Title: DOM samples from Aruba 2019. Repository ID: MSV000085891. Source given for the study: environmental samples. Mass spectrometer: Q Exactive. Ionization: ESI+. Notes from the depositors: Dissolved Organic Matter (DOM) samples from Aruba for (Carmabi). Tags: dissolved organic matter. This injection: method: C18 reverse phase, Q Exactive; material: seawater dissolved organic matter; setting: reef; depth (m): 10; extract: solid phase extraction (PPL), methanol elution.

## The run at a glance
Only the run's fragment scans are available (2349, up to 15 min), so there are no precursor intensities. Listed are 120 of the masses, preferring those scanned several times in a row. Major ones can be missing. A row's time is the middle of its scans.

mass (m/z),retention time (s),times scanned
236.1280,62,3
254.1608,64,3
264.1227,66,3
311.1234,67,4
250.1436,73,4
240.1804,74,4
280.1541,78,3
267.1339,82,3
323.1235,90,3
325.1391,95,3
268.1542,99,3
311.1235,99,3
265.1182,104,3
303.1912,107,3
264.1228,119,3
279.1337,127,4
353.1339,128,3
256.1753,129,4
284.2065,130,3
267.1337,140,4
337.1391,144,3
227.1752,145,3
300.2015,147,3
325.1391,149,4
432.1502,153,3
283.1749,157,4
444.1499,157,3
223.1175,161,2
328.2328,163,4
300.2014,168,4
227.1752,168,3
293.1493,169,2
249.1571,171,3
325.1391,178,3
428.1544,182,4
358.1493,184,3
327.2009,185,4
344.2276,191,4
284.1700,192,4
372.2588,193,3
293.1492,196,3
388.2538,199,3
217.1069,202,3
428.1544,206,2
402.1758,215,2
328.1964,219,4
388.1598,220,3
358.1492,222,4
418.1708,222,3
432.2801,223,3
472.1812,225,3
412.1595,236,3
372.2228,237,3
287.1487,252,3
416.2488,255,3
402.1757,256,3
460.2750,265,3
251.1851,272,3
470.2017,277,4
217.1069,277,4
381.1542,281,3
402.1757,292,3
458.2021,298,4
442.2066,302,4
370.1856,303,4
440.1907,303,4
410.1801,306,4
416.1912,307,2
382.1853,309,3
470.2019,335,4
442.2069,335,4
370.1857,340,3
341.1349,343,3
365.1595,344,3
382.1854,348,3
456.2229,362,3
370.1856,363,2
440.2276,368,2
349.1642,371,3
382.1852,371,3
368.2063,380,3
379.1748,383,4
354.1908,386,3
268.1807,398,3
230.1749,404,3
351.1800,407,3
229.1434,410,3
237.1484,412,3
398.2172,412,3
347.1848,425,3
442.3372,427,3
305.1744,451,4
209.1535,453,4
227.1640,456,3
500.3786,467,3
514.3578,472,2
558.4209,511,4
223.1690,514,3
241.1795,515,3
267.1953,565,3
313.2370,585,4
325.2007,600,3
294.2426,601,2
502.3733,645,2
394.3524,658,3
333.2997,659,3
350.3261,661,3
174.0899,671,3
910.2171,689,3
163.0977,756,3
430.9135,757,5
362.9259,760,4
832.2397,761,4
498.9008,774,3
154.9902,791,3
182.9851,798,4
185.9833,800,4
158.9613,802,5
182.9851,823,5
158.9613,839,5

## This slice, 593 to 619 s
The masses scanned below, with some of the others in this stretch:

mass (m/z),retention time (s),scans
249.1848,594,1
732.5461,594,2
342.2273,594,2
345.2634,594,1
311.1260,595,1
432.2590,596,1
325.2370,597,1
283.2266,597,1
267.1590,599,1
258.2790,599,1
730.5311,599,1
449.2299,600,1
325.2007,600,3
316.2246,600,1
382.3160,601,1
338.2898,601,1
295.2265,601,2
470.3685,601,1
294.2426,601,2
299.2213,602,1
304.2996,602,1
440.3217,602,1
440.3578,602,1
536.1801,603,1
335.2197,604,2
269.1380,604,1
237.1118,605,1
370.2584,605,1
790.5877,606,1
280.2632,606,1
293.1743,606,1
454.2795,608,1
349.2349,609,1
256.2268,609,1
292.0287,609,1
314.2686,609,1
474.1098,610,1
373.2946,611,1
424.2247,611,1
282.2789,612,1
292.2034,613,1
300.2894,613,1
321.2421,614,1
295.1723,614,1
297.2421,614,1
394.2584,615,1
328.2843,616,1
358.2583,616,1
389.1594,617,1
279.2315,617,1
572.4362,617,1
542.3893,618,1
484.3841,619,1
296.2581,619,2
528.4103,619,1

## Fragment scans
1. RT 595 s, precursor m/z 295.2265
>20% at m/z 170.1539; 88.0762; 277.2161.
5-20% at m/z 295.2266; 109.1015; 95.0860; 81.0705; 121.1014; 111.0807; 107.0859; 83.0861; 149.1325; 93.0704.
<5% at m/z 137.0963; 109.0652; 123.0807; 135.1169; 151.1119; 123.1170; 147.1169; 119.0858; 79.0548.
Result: The ion is C18H31O3+. Much of the strong signal is not assigned to this ion.

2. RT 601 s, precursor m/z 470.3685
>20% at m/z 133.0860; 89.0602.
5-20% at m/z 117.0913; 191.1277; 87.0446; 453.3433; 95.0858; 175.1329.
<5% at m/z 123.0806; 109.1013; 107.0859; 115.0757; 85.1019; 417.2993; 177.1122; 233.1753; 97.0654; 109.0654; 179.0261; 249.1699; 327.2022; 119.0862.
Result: Tentatively CCCCCCCCCOCCOCCOCCOCCOCCOCCOCCO or a related isomer (C23H48O8, [M+NH4]+). Estimated probability 0.51. Class: Organooxygen compounds.
Structure candidates for C23H48O8 [M+NH4]+, most likely first:
CCCCCCCCCOCCOCCOCCOCCOCCOCCOCCO (27%)
other (73%)
Assigned peaks:
85.1019 C6H13+
87.0446 C4H7O2+
89.0602 C4H9O2+
95.0858 C7H11+
107.0859 C8H11+
109.1013 C8H13+
115.0757 C6H11O2+
117.0913 C6H13O2+
123.0806 C8H11O+
133.0860 C6H13O3+
175.1329 C9H19O3+
191.1277 C9H19O4+
453.3433 C23H49O8+ (loss of NH3)

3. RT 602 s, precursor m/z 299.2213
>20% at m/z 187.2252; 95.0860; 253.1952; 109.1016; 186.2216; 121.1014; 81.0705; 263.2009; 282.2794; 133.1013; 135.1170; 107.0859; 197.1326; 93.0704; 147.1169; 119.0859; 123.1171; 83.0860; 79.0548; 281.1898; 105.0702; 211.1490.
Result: Tentative composition C17H31O4+. Estimated probability 0.65.
Assigned peaks:
79.0548 C6H7+
81.0705 C6H9+
83.0860 C6H11+
93.0704 C7H9+
95.0860 C7H11+
105.0702 C8H9+
107.0859 C8H11+
109.1016 C8H13+
119.0859 C9H11+
121.1014 C9H13+
123.1171 C9H15+
133.1013 C10H13+
135.1170 C10H15+
147.1169 C11H15+
197.1326 C15H17+
211.1490 C16H19+
263.2009 C17H27O2+ (loss of 2 H2O)

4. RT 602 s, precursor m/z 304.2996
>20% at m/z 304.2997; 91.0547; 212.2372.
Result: Benzododecinium, CCCCCCCCCCCC[N+](C)(C)Cc1ccccc1 or a close isomer (C21H38N, [M]+). Estimated probability 0.97. Class: Benzene and substituted derivatives.
Assigned peaks:
91.0547 C7H7+
212.2372 C14H30N+ (loss of C7H8)
304.2997 precursor

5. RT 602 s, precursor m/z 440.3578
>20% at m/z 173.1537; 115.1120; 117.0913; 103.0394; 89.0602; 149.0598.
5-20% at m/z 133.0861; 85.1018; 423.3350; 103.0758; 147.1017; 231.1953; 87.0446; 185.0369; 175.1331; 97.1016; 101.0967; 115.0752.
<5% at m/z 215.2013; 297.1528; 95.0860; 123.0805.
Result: C22H50NO7+; most likely C22H46O7 as [M+NH4]+. No structure assigned. Estimated probability 0.96. Class: Organooxygen compounds.
Structure candidates for C22H46O7 [M+NH4]+, most likely first:
CCCCOCC(C)OCC(C)OCC(C)OCC(C)OCC(C)OCC(C)O (24%)
CCCCOC(C)COC(C)COC(C)COC(C)COC(C)COC(C)CO (7%)
other (69%)
Assigned peaks:
85.1018 C6H13+
87.0446 C4H7O2+
89.0602 C4H9O2+
95.0860 C7H11+
97.1016 C7H13+
101.0967 C6H13O+
103.0394 C4H7O3+
103.0758 C5H11O2+
115.0752 C6H11O2+
115.1120 C7H15O+
117.0913 C6H13O2+
123.0805 C8H11O+
133.0861 C6H13O3+
147.1017 C7H15O3+
149.0598 C9H9O2+
173.1537 C10H21O2+
175.1331 C9H19O3+
215.2013 C13H27O2+
231.1953 C13H27O3+

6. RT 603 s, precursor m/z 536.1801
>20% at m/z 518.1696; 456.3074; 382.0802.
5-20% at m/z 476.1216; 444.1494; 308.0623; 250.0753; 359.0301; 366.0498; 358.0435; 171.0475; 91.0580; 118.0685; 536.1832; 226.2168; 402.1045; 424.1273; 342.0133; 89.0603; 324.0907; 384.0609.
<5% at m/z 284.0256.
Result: Losses from the precursor: H2O to 518.1696. Small ions: 89.0603 C4H9O2+.

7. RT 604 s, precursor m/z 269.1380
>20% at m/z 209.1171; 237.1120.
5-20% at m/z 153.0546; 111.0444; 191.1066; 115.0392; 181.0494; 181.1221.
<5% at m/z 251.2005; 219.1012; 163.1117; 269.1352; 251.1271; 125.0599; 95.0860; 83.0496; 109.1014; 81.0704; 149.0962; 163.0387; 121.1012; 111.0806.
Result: The ion is C14H21O5+. Estimated probability 1.00.
Assigned peaks:
111.0444 C6H7O2+
115.0392 C5H7O3+
153.0546 C8H9O3+
181.0494 C9H9O4+ (loss of C5H12O)
181.1221 C11H17O2+ (loss of C3H4O3)
191.1066 C12H15O2+ (loss of C2H6O3)
209.1171 C12H17O3+ (loss of C2H4O2)
237.1120 C13H17O4+ (loss of CH4O)

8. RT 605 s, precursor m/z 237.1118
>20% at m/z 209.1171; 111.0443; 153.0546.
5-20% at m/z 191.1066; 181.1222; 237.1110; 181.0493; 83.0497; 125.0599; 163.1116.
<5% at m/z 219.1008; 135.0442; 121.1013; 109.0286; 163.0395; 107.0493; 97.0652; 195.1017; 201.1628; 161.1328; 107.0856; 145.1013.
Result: The ion is C13H17O4+. Estimated probability 0.99.
Assigned peaks:
83.0497 C5H7O+
111.0443 C6H7O2+
125.0599 C7H9O2+
153.0546 C8H9O3+ (loss of C5H8O)
163.1116 C11H15O+ (loss of C2H2O3)
181.0493 C9H9O4+ (loss of C4H8)
181.1222 C11H17O2+ (loss of C2O2)
191.1066 C12H15O2+ (loss of CH2O2)
209.1171 C12H17O3+ (loss of CO)
237.1110 precursor

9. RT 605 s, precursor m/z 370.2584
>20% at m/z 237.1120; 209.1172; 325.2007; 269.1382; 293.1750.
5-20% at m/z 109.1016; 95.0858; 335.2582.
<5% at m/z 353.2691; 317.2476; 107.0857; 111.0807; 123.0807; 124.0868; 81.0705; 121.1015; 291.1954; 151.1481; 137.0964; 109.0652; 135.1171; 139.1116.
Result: Tentative composition C20H36NO5+. Estimated probability 0.58.
Assigned peaks:
81.0705 C6H9+
95.0858 C7H11+
107.0857 C8H11+
109.1016 C8H13+
111.0807 C7H11O+
121.1015 C9H13+
123.0807 C8H11O+
209.1172 C12H17O3+
269.1382 C14H21O5+
293.1750 C17H25O4+
325.2007 C18H29O5+ (loss of C2H7N)

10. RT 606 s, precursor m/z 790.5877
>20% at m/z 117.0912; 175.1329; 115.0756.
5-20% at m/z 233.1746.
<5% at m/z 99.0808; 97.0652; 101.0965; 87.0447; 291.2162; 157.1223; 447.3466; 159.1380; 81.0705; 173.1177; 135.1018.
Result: Likely CC(O)COC(C)COC(C)COC(C)COC(C)COC(C)COC(C)COC(C)COC(C)COC(C)COC(C)COC(C)COC(C)CO (C39H80O14, [M+NH4]+). Estimated probability 0.76. Class: Organooxygen compounds.
Structure candidates for C39H80O14 [M+NH4]+, most likely first:
CC(O)COC(C)COC(C)COC(C)COC(C)COC(C)COC(C)COC(C)COC(C)COC(C)COC(C)COC(C)COC(C)CO (76%)
other (24%)
Assigned peaks:
97.0652 C6H9O+
99.0808 C6H11O+
101.0965 C6H13O+
115.0756 C6H11O2+
117.0912 C6H13O2+
175.1329 C9H19O3+
233.1746 C12H25O4+

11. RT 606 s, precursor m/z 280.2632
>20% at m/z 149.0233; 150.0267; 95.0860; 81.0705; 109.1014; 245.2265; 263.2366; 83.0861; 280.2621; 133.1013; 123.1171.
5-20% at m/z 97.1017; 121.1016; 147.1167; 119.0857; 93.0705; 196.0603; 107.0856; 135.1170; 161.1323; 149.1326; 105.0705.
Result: The ion is C18H34NO+. Estimated probability 0.97.
Assigned peaks:
81.0705 C6H9+
83.0861 C6H11+
93.0705 C7H9+
95.0860 C7H11+
97.1017 C7H13+
105.0705 C8H9+
107.0856 C8H11+
109.1014 C8H13+
119.0857 C9H11+
121.1016 C9H13+
123.1171 C9H15+
133.1013 C10H13+
135.1170 C10H15+
147.1167 C11H15+
149.1326 C11H17+
245.2265 C18H29+ (loss of H2O + NH3)
263.2366 C18H31O+ (loss of NH3)
280.2621 precursor

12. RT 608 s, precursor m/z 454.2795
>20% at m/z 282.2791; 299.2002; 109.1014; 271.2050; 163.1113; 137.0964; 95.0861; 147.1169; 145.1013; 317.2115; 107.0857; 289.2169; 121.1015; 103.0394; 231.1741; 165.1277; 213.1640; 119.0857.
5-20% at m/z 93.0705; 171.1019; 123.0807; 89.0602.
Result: The ion is C24H40NO7+. Estimated probability 0.99.
Assigned peaks:
93.0705 C7H9+
95.0861 C7H11+
103.0394 C4H7O3+
107.0857 C8H11+
109.1014 C8H13+
119.0857 C9H11+
121.1015 C9H13+
123.0807 C8H11O+
137.0964 C9H13O+
145.1013 C11H13+
147.1169 C11H15+
163.1113 C11H15O+
165.1277 C11H17O+
171.1019 C9H15O3+
213.1640 C16H21+
231.1741 C16H23O+
282.2791 C18H36NO+
289.2169 C19H29O2+
317.2115 C20H29O3+

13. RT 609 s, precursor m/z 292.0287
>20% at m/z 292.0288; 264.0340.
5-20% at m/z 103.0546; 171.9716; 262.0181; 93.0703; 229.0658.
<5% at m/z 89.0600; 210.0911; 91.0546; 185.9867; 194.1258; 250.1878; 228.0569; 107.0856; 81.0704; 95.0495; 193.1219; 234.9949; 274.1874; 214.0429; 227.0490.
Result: C15H12Cl2NO+; most likely C15H11Cl2NO as [M+H]+. No structure assigned. Estimated probability 0.84.
Assigned peaks:
93.0703 C7H9+
103.0546 C8H7+
171.9716 C7H4Cl2N+
262.0181 C14H10Cl2N+ (loss of CH2O)
264.0340 C14H12Cl2N+ (loss of CO)
292.0288 precursor

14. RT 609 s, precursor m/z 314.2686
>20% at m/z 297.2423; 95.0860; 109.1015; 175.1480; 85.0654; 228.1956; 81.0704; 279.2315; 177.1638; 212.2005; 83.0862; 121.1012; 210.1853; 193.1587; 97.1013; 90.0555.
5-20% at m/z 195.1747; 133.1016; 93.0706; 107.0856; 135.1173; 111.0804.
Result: The ion is C18H36NO3+. Estimated probability 0.97.
Assigned peaks:
81.0704 C6H9+
83.0862 C6H11+
85.0654 C5H9O+
90.0555 C3H8NO2+
93.0706 C7H9+
95.0860 C7H11+
97.1013 C7H13+
107.0856 C8H11+
109.1015 C8H13+
111.0804 C7H11O+
121.1012 C9H13+
133.1016 C10H13+
135.1173 C10H15+
195.1747 C13H23O+
210.1853 C13H24NO+
212.2005 C13H26NO+
228.1956 C13H26NO2+ (loss of C5H10O)
279.2315 C18H31O2+ (loss of H2O + NH3)
297.2423 C18H33O3+ (loss of NH3)

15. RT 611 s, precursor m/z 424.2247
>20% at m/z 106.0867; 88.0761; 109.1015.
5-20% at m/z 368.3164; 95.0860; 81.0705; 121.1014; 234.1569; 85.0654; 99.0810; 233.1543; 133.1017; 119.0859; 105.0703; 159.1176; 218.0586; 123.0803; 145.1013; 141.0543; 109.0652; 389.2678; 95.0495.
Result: Small ions: 145.1013 C11H13+, 133.1017 C10H13+, 123.0803 C8H11O+, 121.1014 C9H13+, 119.0859 C9H11+, 109.1015 C8H13+, 109.0652 C7H9O+, 106.0867 C4H12NO2+, 105.0703 C8H9+, 99.0810 C6H11O+, 95.0860 C7H11+, 95.0495 C6H7O+, 88.0761 C4H10NO+, 85.0654 C5H9O+, 81.0705 C6H9+. Ranked ion formulas (unconfirmed): C22H35NO5P+ 0.12.

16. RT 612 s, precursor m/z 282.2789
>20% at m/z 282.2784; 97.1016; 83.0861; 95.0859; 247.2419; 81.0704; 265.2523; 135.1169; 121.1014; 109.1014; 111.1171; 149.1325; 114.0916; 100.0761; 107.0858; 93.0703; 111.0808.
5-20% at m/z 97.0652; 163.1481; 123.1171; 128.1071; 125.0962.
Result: The ion is C18H36NO+. Estimated probability 1.00. Class: Fatty Acyls.
Assigned peaks:
81.0704 C6H9+
83.0861 C6H11+
93.0703 C7H9+
95.0859 C7H11+
97.0652 C6H9O+
97.1016 C7H13+
100.0761 C5H10NO+
107.0858 C8H11+
109.1014 C8H13+
111.0808 C7H11O+
111.1171 C8H15+
114.0916 C6H12NO+
121.1014 C9H13+
123.1171 C9H15+
125.0962 C8H13O+
128.1071 C7H14NO+
135.1169 C10H15+
149.1325 C11H17+
247.2419 C18H31+ (loss of H2O + NH3)
265.2523 C18H33O+ (loss of NH3)
282.2784 precursor

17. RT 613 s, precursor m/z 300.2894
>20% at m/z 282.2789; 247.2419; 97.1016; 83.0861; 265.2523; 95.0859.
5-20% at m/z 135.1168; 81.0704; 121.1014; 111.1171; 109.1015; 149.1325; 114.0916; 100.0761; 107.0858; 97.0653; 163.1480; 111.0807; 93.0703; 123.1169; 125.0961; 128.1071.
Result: The ion is C18H38NO2+. Estimated probability 1.00.
Assigned peaks:
81.0704 C6H9+
83.0861 C6H11+
93.0703 C7H9+
95.0859 C7H11+
97.0653 C6H9O+
97.1016 C7H13+
100.0761 C5H10NO+
107.0858 C8H11+
109.1015 C8H13+
111.0807 C7H11O+
111.1171 C8H15+
114.0916 C6H12NO+
121.1014 C9H13+
123.1169 C9H15+
125.0961 C8H13O+
128.1071 C7H14NO+
135.1168 C10H15+
149.1325 C11H17+
163.1480 C12H19+
247.2419 C18H31+ (loss of 2 H2O + NH3)
265.2523 C18H33O+ (loss of H2O + NH3)
282.2789 C18H36NO+ (loss of H2O)

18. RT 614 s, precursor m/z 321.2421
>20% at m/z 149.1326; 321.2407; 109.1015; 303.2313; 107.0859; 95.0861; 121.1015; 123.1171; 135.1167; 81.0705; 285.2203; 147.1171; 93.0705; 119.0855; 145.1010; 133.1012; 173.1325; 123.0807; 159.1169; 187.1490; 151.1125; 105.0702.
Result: Losses from the precursor: H2O to 303.2313. Small ions: 173.1325 C13H17+, 159.1169 C12H15+, 149.1326 C11H17+, 147.1171 C11H15+, 145.1010 C11H13+, 135.1167 C10H15+, 133.1012 C10H13+, 123.1171 C9H15+, 123.0807 C8H11O+, 121.1015 C9H13+, 119.0855 C9H11+, 109.1015 C8H13+, 107.0859 C8H11+, 105.0702 C8H9+, 95.0861 C7H11+, 93.0705 C7H9+.

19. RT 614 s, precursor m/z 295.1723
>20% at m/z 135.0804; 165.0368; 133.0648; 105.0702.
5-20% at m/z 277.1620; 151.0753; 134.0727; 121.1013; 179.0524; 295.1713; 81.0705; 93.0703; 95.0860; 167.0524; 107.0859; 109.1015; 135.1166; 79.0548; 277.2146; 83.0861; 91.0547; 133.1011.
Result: The ion is C17H27O2S+. Estimated probability 0.91.
Assigned peaks:
79.0548 C6H7+
81.0705 C6H9+
83.0861 C6H11+
91.0547 C7H7+
93.0703 C7H9+
95.0860 C7H11+
105.0702 C8H9+
107.0859 C8H11+
109.1015 C8H13+
121.1013 C9H13+
133.0648 C9H9O+
133.1011 C10H13+
134.0727 C9H10O+•
135.0804 C9H11O+
135.1166 C10H15+
151.0753 C9H11O2+
165.0368 C9H9OS+
167.0524 C9H11OS+
179.0524 C10H11OS+
277.1620 C17H25OS+ (loss of H2O)
295.1713 precursor

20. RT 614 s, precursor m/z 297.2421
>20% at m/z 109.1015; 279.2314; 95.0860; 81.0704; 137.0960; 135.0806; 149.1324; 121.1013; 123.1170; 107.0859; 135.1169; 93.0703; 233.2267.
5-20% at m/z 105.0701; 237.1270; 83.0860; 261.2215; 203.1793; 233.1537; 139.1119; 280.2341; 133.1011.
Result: The ion is C18H33O3+. Estimated probability 1.00.
Assigned peaks:
81.0704 C6H9+
83.0860 C6H11+
93.0703 C7H9+
95.0860 C7H11+
105.0701 C8H9+
107.0859 C8H11+
109.1015 C8H13+
121.1013 C9H13+
123.1170 C9H15+
133.1011 C10H13+
135.0806 C9H11O+
135.1169 C10H15+
137.0960 C9H13O+
139.1119 C9H15O+
149.1324 C11H17+
203.1793 C15H23+
233.2267 C17H29+ (loss of CH2O2 + H2O)
261.2215 C18H29O+ (loss of 2 H2O)
279.2314 C18H31O2+ (loss of H2O)

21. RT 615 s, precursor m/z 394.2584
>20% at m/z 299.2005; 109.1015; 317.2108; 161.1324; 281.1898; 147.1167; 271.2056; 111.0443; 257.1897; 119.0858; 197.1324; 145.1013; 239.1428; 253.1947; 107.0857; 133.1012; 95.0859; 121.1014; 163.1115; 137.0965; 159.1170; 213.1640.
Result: C22H36NO5+; most likely C22H32O5 as [M+NH4]+. No structure assigned. Estimated probability 0.99.
Assigned peaks:
95.0859 C7H11+
107.0857 C8H11+
109.1015 C8H13+
111.0443 C6H7O2+
119.0858 C9H11+
121.1014 C9H13+
133.1012 C10H13+
137.0965 C9H13O+
145.1013 C11H13+
147.1167 C11H15+
159.1170 C12H15+
161.1324 C12H17+
163.1115 C11H15O+
197.1324 C15H17+
213.1640 C16H21+
253.1947 C19H25+
257.1897 C18H25O+
271.2056 C19H27O+
281.1898 C20H25O+
299.2005 C20H27O2+
317.2108 C20H29O3+ (loss of C2H7NO2)

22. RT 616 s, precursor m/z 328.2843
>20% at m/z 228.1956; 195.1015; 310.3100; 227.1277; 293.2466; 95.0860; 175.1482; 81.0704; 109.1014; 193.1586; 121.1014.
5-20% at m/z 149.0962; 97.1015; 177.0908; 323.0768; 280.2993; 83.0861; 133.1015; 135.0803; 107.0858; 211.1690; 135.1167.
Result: The ion is C19H38NO3+. Estimated probability 0.98.
Assigned peaks:
81.0704 C6H9+
83.0861 C6H11+
95.0860 C7H11+
97.1015 C7H13+
107.0858 C8H11+
109.1014 C8H13+
121.1014 C9H13+
133.1015 C10H13+
135.0803 C9H11O+
135.1167 C10H15+
149.0962 C10H13O+
175.1482 C13H19+
211.1690 C13H23O2+
228.1956 C13H26NO2+

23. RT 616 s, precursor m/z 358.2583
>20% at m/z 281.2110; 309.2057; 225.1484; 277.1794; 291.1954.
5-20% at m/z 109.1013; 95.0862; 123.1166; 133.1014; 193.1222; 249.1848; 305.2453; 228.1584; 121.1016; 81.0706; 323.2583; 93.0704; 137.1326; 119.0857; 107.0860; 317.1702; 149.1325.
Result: C19H36NO5+; most likely C19H32O5 as [M+NH4]+. No structure assigned. Estimated probability 0.97.
Assigned peaks:
81.0706 C6H9+
93.0704 C7H9+
95.0862 C7H11+
107.0860 C8H11+
109.1013 C8H13+
119.0857 C9H11+
121.1016 C9H13+
123.1166 C9H15+
133.1014 C10H13+
137.1326 C10H17+
149.1325 C11H17+
193.1222 C12H17O2+
225.1484 C13H21O3+
249.1848 C16H25O2+
277.1794 C17H25O3+
281.2110 C17H29O3+ (loss of C2H7NO2)
291.1954 C18H27O3+
309.2057 C18H29O4+

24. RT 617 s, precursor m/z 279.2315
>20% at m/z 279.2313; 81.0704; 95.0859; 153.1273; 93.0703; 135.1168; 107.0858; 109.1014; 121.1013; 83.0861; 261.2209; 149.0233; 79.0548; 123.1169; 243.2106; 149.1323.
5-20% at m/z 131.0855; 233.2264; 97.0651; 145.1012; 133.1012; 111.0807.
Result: The ion is C18H31O2+. Estimated probability 1.00. Class: Fatty Acyls.
Assigned peaks:
79.0548 C6H7+
81.0704 C6H9+
83.0861 C6H11+
93.0703 C7H9+
95.0859 C7H11+
97.0651 C6H9O+
107.0858 C8H11+
109.1014 C8H13+
111.0807 C7H11O+
121.1013 C9H13+
123.1169 C9H15+
131.0855 C10H11+
133.1012 C10H13+
135.1168 C10H15+
145.1012 C11H13+
149.1323 C11H17+
153.1273 C10H17O+
233.2264 C17H29+ (loss of CH2O2)
243.2106 C18H27+ (loss of 2 H2O)
261.2209 C18H29O+ (loss of H2O)
279.2313 precursor

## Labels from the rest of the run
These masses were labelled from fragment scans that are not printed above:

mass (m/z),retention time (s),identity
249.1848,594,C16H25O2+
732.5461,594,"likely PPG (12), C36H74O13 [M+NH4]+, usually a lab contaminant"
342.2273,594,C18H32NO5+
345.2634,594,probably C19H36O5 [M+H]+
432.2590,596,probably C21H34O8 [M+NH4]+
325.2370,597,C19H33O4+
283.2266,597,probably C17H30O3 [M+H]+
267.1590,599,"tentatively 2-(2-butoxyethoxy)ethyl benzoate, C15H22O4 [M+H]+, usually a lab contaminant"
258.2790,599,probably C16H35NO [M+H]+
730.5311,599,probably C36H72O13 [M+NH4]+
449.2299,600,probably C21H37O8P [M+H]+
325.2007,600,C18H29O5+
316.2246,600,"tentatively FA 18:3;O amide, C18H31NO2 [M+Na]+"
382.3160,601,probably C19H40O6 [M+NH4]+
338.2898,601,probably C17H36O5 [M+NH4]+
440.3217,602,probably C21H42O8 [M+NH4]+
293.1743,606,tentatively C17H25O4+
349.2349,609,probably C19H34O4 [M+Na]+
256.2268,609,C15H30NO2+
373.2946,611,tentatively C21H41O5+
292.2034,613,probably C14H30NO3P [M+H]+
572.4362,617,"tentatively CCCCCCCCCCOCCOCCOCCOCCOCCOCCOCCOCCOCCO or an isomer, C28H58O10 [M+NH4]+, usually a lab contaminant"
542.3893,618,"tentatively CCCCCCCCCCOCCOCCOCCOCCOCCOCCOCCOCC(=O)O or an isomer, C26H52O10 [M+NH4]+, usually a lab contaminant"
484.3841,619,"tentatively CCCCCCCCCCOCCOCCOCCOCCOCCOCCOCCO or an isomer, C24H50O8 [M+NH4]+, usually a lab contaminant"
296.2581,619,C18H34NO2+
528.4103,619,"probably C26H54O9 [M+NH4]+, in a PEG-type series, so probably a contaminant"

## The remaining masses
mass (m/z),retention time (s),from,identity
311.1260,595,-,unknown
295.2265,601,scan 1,probably C18H31O3+ (the spectrum may be mixed)
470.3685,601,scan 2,"tentatively CCCCCCCCCOCCOCCOCCOCCOCCOCCOCCO or an isomer, C23H48O8 [M+NH4]+, usually a lab contaminant"
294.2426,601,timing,probably [M+H]+ of the molecule that gives 316.2246 (tentatively FA 18:3;O amide)
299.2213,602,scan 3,tentatively C17H31O4+
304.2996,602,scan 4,"Benzododecinium or an isomer, C21H38N [M]+, usually a lab contaminant"
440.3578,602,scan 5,"probably C22H46O7 [M+NH4]+, in a PEG-type series, so probably a contaminant"
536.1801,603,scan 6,unknown
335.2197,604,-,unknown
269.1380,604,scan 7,C14H21O5+
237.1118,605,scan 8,C13H17O4+
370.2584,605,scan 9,tentatively C20H36NO5+
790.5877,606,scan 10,"likely CC(O)COC(C)COC(C)COC(C)COC(C)COC(C)COC(C)COC(C)COC(C)COC(C)COC(C)COC(C)COC(C)CO, C39H80O14 [M+NH4]+, usually a lab contaminant"
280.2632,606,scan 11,C18H34NO+
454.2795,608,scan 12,C24H40NO7+
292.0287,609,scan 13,probably C15H11Cl2NO [M+H]+
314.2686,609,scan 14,C18H36NO3+
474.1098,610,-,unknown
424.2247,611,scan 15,unknown
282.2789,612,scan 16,C18H36NO+
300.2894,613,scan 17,C18H38NO2+
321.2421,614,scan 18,unknown
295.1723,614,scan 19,C17H27O2S+
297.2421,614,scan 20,C18H33O3+
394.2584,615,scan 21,probably C22H32O5 [M+NH4]+
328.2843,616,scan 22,C19H38NO3+
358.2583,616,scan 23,probably C19H32O5 [M+NH4]+
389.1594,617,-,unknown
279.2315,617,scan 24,C18H31O2+

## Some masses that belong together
- At 600 s, 2 masses probably come from one molecule, tentatively FA 18:3;O amide (C18H31NO2): 316.2246 [M+Na]+ and 294.2426 [M+H]+.